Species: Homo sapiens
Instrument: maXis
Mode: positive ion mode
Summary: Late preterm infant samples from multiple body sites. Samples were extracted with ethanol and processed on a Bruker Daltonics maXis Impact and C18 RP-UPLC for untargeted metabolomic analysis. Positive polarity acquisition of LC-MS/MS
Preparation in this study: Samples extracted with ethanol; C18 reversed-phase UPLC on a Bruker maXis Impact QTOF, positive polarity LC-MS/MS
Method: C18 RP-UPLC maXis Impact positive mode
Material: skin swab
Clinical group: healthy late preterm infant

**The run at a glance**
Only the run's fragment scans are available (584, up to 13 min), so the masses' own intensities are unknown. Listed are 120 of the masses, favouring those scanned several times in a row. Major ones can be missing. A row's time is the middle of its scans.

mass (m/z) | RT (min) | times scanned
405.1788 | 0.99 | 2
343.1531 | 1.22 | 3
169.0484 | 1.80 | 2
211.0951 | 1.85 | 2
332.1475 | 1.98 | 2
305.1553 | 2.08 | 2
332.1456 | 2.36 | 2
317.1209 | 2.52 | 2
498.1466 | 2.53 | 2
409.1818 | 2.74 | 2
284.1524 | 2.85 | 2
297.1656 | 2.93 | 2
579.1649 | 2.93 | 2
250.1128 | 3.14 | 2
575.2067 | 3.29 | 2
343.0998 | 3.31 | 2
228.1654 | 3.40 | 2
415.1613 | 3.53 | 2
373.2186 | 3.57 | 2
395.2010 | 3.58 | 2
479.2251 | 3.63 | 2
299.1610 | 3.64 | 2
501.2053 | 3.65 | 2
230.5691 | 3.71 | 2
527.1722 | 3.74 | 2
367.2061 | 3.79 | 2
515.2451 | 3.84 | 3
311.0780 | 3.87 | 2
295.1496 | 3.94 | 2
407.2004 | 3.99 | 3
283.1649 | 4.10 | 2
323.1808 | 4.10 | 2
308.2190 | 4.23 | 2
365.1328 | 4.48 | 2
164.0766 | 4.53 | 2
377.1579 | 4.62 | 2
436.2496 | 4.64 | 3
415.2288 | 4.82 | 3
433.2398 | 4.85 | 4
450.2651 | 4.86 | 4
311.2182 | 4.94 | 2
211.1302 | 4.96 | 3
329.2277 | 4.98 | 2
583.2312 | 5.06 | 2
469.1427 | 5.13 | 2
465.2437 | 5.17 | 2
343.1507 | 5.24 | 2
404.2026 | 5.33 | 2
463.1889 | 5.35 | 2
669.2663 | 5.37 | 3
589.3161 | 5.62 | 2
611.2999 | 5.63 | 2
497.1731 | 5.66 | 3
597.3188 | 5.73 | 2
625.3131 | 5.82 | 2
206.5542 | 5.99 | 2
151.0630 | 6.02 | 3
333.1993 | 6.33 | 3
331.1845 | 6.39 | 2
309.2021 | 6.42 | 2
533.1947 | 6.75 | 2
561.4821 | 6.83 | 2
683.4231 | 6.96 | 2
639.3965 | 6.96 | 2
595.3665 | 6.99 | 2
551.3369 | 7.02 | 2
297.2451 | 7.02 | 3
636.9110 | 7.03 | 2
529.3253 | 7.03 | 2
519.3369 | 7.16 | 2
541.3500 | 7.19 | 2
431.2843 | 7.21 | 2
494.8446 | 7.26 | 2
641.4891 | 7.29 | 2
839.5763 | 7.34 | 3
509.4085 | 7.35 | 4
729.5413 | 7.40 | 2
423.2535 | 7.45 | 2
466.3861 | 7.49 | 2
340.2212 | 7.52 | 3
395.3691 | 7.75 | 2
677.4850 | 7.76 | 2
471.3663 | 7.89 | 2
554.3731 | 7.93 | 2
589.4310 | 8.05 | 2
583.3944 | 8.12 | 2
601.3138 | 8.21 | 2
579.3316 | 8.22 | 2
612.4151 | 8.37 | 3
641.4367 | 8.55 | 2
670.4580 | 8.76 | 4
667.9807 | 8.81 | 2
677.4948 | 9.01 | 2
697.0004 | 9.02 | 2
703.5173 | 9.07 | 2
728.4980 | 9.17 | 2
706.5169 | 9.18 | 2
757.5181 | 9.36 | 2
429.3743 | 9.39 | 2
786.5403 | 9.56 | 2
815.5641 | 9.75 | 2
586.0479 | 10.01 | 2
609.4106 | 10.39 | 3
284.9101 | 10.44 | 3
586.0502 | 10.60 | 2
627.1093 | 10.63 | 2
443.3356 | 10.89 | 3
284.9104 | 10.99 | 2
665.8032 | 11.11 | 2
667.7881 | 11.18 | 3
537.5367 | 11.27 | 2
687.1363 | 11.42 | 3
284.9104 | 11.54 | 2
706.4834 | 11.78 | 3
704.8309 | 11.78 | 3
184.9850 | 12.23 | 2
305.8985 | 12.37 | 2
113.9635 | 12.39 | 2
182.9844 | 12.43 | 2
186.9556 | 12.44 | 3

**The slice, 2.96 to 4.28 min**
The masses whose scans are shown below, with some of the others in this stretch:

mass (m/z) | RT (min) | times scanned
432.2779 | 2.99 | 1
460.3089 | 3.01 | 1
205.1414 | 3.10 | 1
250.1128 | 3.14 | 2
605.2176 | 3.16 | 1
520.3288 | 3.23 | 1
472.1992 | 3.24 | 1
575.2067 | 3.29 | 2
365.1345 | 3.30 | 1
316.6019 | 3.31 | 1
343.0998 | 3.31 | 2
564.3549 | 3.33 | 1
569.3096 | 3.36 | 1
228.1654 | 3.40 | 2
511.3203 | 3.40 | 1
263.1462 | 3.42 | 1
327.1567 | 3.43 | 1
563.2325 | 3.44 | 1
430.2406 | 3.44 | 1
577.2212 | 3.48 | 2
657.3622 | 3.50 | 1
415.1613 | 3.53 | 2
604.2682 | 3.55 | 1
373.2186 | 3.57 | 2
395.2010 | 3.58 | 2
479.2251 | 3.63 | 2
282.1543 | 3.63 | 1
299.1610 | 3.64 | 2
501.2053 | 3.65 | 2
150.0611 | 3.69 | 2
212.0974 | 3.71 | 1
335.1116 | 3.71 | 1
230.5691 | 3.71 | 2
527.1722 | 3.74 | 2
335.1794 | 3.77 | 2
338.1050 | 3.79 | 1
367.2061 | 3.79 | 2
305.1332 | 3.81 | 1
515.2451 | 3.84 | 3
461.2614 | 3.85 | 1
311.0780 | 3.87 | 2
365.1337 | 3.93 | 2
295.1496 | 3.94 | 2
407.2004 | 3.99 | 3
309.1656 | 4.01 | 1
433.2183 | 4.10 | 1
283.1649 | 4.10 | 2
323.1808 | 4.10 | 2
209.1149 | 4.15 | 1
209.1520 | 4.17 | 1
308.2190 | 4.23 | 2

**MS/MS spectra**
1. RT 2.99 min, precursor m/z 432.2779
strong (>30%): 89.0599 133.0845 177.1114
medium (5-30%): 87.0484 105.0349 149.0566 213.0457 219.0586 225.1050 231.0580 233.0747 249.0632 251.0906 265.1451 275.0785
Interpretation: Tentative composition C18H42NO10+. Another ion of the same compound would help confirm this. (p = 0.88).
Peak formulas, by exact mass:
  89.0599 C4H9O2+
  105.0349 C7H5O+
  133.0845 C6H13O3+
  177.1114 C8H17O4+

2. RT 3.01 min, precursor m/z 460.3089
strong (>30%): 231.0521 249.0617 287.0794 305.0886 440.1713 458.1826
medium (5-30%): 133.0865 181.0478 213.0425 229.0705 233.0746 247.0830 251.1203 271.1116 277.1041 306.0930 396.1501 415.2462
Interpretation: Tentative composition C20H46NO10+. A better scan would help confirm this. Much of the strong signal is not assigned to this ion.

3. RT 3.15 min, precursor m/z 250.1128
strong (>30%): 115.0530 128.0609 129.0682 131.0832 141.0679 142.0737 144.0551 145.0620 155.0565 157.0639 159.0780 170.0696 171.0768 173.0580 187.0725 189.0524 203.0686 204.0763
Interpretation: Tentative composition C14H17O4+. What was isolated is the M+1 isotope of that ion.

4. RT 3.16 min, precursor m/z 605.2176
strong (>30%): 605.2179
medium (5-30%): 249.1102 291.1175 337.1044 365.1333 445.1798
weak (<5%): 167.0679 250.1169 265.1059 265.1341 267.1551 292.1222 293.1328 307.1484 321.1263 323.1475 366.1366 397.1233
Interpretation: Likely Lyoniresinol 9'-glucoside, COc1cc(C2c3c(cc(OC)c(O)c3OC)CC(CO)C2COC2OC(CO)C(O)C(O)C2O)cc(OC)c1O or a close isomer (C28H38O13, [M+Na]+). (p = 0.71).
Peak formulas, by exact mass:
  167.0679 C7H12NaO3+
  267.1551 C13H24NaO4+
  337.1044 C18H18NaO5+
  397.1233 C20H22NaO7+
  445.1798 C22H30NaO8+
  605.2179 C28H38NaO13+ (precursor)

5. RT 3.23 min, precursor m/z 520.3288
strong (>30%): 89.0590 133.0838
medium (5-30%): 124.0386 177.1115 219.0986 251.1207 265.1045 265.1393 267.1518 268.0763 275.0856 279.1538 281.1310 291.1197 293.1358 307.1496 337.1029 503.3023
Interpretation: The ion is C22H50NO12+. A better scan would help confirm this. Much of the strong signal is not assigned to this ion.

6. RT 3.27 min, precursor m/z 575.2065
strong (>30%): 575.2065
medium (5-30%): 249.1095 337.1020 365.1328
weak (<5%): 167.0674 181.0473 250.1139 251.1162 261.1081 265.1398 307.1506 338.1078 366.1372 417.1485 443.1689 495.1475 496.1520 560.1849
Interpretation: Likely Lyoniside, COc1cc(C2c3c(cc(OC)c(O)c3OC)CC(CO)C2COC2OCC(O)C(O)C2O)cc(OC)c1O or a close isomer (C27H36O12, [M+Na]+). (p = 0.86).
Structure candidates for C27H36O12 [M+Na]+, most likely first:
  Lyoniside, COc1cc(C2c3c(cc(OC)c(O)c3OC)CC(CO)C2COC2OCC(O)C(O)C2O)cc(OC)c1O, p=0.42
  not listed, p=0.58
Peak formulas, by exact mass:
  167.0674 C7H12NaO3+
  181.0473 C7H10NaO4+
  249.1095 C12H18NaO4+
  261.1081 C13H18NaO4+
  265.1398 C13H22NaO4+
  337.1020 C18H18NaO5+
  365.1328 C20H22NaO5+
  417.1485 C20H26NaO8+
  443.1689 C22H28NaO8+
  575.2065 C27H36NaO12+ (precursor)

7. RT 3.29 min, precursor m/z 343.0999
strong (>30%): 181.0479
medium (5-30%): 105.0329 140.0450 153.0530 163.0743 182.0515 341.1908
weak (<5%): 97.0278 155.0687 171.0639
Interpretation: [M+H-H2O]+ of C15H20O10; a weak lead is COc1cc(C(=O)OCC2OC(O)C(O)C(O)C2O)cc(OC)c1O or something close to it. (p = 0.51).
Structure candidates for C15H20O10 [M+H-H2O]+, most likely first:
  COc1cc(C(=O)OCC2OC(O)C(O)C(O)C2O)cc(OC)c1O, p=0.42
  Benzoic acid + 1O, 2MeO, O-Hex, COc1cc(C(=O)OC2OC(CO)C(O)C(O)C2O)cc(OC)c1O, p=0.08
  COc1cc(C(=O)OC2C(O)OC(CO)C(O)C2O)cc(OC)c1O, p=0.03
  COc1cc(C(=O)OC2C(O)C(O)OC(CO)C2O)cc(OC)c1O (in silico), p=0.03
  not listed, p=0.44
Peak formulas, by exact mass:
  105.0329 C7H5O+
  153.0530 C8H9O3+
  155.0687 C8H11O3+
  163.0743 C10H11O2+
  181.0479 C9H9O4+

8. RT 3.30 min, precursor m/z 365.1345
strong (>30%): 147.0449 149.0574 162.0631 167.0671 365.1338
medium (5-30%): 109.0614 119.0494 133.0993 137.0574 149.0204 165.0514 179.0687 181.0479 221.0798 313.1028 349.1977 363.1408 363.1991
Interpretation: Tentative composition C20H22NaO5+. Another ion of the same compound would help confirm this. (p = 0.88).
Peak formulas, by exact mass:
  109.0614 C5H10NaO+
  119.0494 C8H7O+
  137.0574 C6H10NaO2+
  147.0449 C9H7O2+
  149.0204 C6H6NaO3+
  149.0574 C7H10NaO2+
  165.0514 C7H10NaO3+
  167.0671 C7H12NaO3+
  313.1028 C16H18NaO5+
  365.1338 C20H22NaO5+ (precursor)

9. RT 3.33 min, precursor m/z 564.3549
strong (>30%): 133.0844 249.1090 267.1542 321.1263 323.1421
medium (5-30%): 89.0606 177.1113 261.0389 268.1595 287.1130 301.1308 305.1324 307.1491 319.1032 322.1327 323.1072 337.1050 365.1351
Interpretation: Tentative composition C24H54NO13+.

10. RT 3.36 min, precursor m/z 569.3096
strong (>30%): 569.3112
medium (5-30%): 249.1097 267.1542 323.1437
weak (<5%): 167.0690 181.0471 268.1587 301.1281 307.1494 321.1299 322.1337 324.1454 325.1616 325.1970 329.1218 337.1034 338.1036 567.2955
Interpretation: [M+Na]+ of C24H50O13; best candidate, uncertain: dodecaethylene glycol, OCCOCCOCCOCCOCCOCCOCCOCCOCCOCCOCCOCCO. Another ion of the same compound would help confirm this. (p = 0.61)

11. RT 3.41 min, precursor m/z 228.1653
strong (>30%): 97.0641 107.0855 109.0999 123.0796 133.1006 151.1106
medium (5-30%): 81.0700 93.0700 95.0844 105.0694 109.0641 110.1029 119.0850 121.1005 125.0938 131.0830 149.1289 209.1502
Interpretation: C13H23O3+; most likely C13H22O3 as [M+H]+. No structure assigned. What was isolated is the M+1 isotope of that ion. (p = 0.74)

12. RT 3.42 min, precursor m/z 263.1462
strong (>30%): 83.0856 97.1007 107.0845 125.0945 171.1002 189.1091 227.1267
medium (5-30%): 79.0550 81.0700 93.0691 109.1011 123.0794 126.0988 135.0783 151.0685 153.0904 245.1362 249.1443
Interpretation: Likely the lipid MG 9:1;O2 (C12H22O6, [M+H]+). (p = 0.76).
Peak formulas, by exact mass:
  79.0550 C6H7+
  81.0700 C6H9+
  83.0856 C6H11+
  93.0691 C7H9+
  97.1007 C7H13+
  107.0845 C8H11+
  109.1011 C8H13+
  123.0794 C8H11O+
  125.0945 C8H13O+
  153.0904 C9H13O2+
  171.1002 C9H15O3+
  227.1267 C12H19O4+
  245.1362 C12H21O5+

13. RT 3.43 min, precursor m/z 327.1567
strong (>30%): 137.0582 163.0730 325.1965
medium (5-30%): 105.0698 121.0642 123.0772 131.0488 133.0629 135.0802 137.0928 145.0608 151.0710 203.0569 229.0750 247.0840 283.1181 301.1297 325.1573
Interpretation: The ion is C20H23O4+. A better scan would help confirm this. Much of the strong signal is not assigned to this ion.

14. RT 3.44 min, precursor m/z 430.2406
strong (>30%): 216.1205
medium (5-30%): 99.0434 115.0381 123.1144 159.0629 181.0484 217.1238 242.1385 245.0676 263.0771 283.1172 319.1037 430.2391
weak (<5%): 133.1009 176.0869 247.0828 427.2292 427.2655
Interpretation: Tentative composition C21H36NO8+. A better scan would help confirm this. Much of the strong signal is not assigned to this ion.

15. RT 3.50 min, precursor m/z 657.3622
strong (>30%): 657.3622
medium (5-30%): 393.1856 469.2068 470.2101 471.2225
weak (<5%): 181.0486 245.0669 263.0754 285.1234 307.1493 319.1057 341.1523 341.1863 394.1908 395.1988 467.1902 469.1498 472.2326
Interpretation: Tentative composition C28H58NaO15+. Another ion of the same compound would help confirm this.

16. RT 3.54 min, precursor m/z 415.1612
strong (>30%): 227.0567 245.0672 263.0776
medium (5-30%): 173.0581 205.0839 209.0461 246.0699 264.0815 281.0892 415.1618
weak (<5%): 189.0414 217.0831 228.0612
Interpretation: Candidate ion formulas, none certain: C20H23N4O6+ 0.16.

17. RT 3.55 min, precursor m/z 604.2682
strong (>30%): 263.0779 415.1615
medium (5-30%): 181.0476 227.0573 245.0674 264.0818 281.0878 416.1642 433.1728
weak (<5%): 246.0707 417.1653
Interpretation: Tentative composition C30H39N5NaO7+. Another ion of the same compound would help confirm this. (p = 0.69)

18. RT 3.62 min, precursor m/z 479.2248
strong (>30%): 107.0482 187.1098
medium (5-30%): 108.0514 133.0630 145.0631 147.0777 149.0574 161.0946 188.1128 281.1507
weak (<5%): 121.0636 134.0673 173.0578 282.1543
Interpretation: C25H35O9+; most likely C25H34O9 as [M+H]+. No structure assigned. A better scan would help confirm this. (p = 0.85).
Structure candidates for C25H34O9 [M+H]+, most likely first:
  OCC1OC(OC(CCc2ccc(O)cc2)CC(O)CCc2ccc(O)cc2)C(O)C(O)C1O, p=0.48
  OCC1OC(OC(CCCCc2ccc(O)c(O)c2)CCc2ccc(O)cc2)C(O)C(O)C1O, p=0.04
  not listed, p=0.48
Peak formulas, by exact mass:
  107.0482 C7H7O+
  121.0636 C8H9O+
  161.0946 C11H13O+

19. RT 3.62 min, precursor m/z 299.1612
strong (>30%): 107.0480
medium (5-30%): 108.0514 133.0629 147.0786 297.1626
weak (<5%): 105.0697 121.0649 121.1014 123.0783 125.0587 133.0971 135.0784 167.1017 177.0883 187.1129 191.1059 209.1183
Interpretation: The ion is C19H23O3+. A better scan would help confirm this. (p = 0.91).
Peak formulas, by exact mass:
  105.0697 C8H9+
  107.0480 C7H7O+
  121.1014 C9H13+
  209.1183 C12H17O3+

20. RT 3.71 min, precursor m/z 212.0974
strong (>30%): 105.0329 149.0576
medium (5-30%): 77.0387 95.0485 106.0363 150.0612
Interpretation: [M+H]+ of C11H14O4; best candidate, uncertain: 2-(2-Hydroxyethoxy)ethyl benzoate, O=C(OCCOCCO)c1ccccc1. What was isolated is the M+1 isotope of that ion. (p = 0.58)

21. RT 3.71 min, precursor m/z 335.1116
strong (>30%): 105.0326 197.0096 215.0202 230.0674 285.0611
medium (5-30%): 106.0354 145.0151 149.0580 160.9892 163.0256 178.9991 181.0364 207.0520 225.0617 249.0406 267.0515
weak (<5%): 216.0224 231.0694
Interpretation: Likely metal adduct ion. (p = 0.52)

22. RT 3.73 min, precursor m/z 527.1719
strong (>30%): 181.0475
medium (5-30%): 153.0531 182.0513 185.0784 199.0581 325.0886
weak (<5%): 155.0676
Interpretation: Tentative composition C24H31O13+. A better scan would help confirm this. Much of the strong signal is not assigned to this ion.

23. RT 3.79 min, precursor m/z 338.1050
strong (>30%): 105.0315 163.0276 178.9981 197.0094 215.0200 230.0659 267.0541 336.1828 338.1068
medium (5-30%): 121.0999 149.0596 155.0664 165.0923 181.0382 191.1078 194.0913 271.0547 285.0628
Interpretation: Tentative composition C18H18NaO5+. What was isolated is the M+1 isotope of that ion.

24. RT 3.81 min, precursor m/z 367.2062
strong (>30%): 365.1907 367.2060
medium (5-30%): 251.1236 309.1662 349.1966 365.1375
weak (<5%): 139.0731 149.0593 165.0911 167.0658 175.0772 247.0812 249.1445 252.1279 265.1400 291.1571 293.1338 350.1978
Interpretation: Tentative composition C18H32NaO6+. (p = 0.51).
Peak formulas, by exact mass:
  139.0731 C6H12NaO2+
  165.0911 C10H13O2+
  175.0772 C11H11O2+
  249.1445 C13H22NaO3+
  251.1236 C12H20NaO4+
  265.1400 C13H22NaO4+
  293.1338 C14H22NaO5+
  309.1662 C15H26NaO5+
  349.1966 C18H30NaO5+
  367.2060 C18H32NaO6+ (precursor)

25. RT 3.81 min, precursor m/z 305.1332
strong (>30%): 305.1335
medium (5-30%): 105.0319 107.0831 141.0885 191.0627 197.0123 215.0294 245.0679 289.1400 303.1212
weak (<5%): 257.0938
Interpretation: Tentative composition C15H22NaO5+. A better scan would help confirm this.

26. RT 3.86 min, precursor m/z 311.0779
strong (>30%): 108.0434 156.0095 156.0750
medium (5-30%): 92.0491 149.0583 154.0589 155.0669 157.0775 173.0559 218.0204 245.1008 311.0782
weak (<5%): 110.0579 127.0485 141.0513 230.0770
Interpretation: The ion is C12H15N4O4S+. A better scan would help confirm this. Much of the strong signal is not assigned to this ion.

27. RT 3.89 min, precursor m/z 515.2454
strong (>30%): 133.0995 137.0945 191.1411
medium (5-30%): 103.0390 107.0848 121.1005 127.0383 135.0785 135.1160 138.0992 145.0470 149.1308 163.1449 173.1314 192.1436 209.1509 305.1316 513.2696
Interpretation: The ion is C25H39O11+. A better scan would help confirm this. Much of the strong signal is not assigned to this ion.

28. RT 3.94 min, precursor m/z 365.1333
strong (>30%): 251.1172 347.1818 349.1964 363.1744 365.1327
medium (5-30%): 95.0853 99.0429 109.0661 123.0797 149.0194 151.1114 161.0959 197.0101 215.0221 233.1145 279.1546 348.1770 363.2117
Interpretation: Tentative composition C20H22NaO5+. A better scan would help confirm this.

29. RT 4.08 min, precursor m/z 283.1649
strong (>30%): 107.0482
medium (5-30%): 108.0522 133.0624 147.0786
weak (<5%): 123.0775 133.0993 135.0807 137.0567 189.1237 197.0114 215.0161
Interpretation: Candidate ion formulas, none certain: C14H23N2O4+ 0.25.

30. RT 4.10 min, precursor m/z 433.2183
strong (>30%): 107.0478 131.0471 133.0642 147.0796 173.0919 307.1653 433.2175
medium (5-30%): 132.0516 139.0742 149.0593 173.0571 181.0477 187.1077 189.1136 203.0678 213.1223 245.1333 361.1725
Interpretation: Tentative composition C24H33O7+. A better scan would help confirm this. Much of the strong signal is not assigned to this ion.

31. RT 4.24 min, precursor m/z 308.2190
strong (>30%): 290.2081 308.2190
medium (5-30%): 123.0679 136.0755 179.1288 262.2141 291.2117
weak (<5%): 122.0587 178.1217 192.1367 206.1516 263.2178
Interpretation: C18H30NO3+; most likely C18H29NO3 as [M+H]+. No structure assigned.

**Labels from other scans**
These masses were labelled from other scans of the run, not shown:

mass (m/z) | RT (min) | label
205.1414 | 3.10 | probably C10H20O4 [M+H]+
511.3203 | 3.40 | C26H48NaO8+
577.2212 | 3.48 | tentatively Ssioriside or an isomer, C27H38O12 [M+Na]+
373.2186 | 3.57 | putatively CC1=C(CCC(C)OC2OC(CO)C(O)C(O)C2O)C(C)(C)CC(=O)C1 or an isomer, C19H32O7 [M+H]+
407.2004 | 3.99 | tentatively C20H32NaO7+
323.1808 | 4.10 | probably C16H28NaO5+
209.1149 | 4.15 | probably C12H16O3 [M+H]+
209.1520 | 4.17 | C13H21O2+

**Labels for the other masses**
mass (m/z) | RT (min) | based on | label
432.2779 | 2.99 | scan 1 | tentatively C18H42NO10+
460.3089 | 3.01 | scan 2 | tentatively C20H46NO10+ (the spectrum may be mixed)
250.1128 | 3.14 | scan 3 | perhaps an isotope peak of C14H17O4+
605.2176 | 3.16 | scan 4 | likely Lyoniresinol 9'-glucoside or an isomer, C28H38O13 [M+Na]+
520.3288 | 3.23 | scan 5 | probably C22H50NO12+ (the spectrum may be mixed)
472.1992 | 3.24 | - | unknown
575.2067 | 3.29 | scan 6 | likely Lyoniside or an isomer, C27H36O12 [M+Na]+
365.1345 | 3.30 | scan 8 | tentatively C20H22NaO5+
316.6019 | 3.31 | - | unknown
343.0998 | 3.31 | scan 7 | tentatively COc1cc(C(=O)OCC2OC(O)C(O)C(O)C2O)cc(OC)c1O or an isomer, C15H20O10 [M+H-H2O]+
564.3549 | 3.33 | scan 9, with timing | probably [M+NH4]+ of the molecule that gives 569.3096 (tentatively dodecaethylene glycol), usually a lab contaminant
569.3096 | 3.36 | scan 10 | tentatively dodecaethylene glycol, C24H50O13 [M+Na]+, usually a lab contaminant
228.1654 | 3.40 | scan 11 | perhaps an isotope peak of C13H23O3+
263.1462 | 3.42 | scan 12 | likely MG 9:1;O2, C12H22O6 [M+H]+
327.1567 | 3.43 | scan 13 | probably C20H23O4+ (the spectrum may be mixed)
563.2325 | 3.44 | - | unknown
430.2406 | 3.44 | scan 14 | tentatively C21H36NO8+ (the spectrum may be mixed)
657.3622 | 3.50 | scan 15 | tentatively C28H58NaO15+
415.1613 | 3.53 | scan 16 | unknown
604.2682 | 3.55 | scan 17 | tentatively C30H39N5NaO7+
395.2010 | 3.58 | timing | probably [M+Na]+ of the molecule that gives 373.2186 (C19H32O7)
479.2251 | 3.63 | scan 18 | probably C25H34O9 [M+H]+
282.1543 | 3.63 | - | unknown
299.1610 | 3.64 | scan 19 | probably C19H23O3+
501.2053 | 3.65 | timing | probably [M+Na]+ of the molecule that gives 479.2251 (C25H34O9)
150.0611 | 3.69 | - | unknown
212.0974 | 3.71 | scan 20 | perhaps an isotope peak of C11H15O4+
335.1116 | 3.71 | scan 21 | probably a metal adduct ion
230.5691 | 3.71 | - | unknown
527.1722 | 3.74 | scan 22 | tentatively C24H31O13+ (the spectrum may be mixed)
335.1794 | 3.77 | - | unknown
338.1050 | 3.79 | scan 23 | perhaps an isotope peak of C18H18NaO5+
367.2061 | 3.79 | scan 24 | tentatively C18H32NaO6+
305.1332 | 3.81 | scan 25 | tentatively C15H22NaO5+
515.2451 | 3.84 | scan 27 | probably C25H39O11+ (the spectrum may be mixed)
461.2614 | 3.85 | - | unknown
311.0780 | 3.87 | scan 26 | probably C12H15N4O4S+ (the spectrum may be mixed)
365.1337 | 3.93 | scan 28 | tentatively C20H22NaO5+
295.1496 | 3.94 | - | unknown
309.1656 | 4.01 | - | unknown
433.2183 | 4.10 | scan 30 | tentatively C24H33O7+ (the spectrum may be mixed)
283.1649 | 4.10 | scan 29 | unknown
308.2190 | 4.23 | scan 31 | probably C18H29NO3 [M+H]+

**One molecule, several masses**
- At 3.36 min, 2 masses probably come from one molecule, tentatively dodecaethylene glycol (C24H50O13), usually a lab contaminant: 569.3096 [M+Na]+ and 564.3549 [M+NH4]+.
- At 3.57 min, 2 masses probably come from one molecule, putatively CC1=C(CCC(C)OC2OC(CO)C(O)C(O)C2O)C(C)(C)CC(=O)C1 or an isomer (C19H32O7): 373.2186 [M+H]+ and 395.2010 [M+Na]+.
- At 3.63 min, 2 masses probably come from one molecule, C25H34O9: 479.2251 [M+H]+ and 501.2053 [M+Na]+.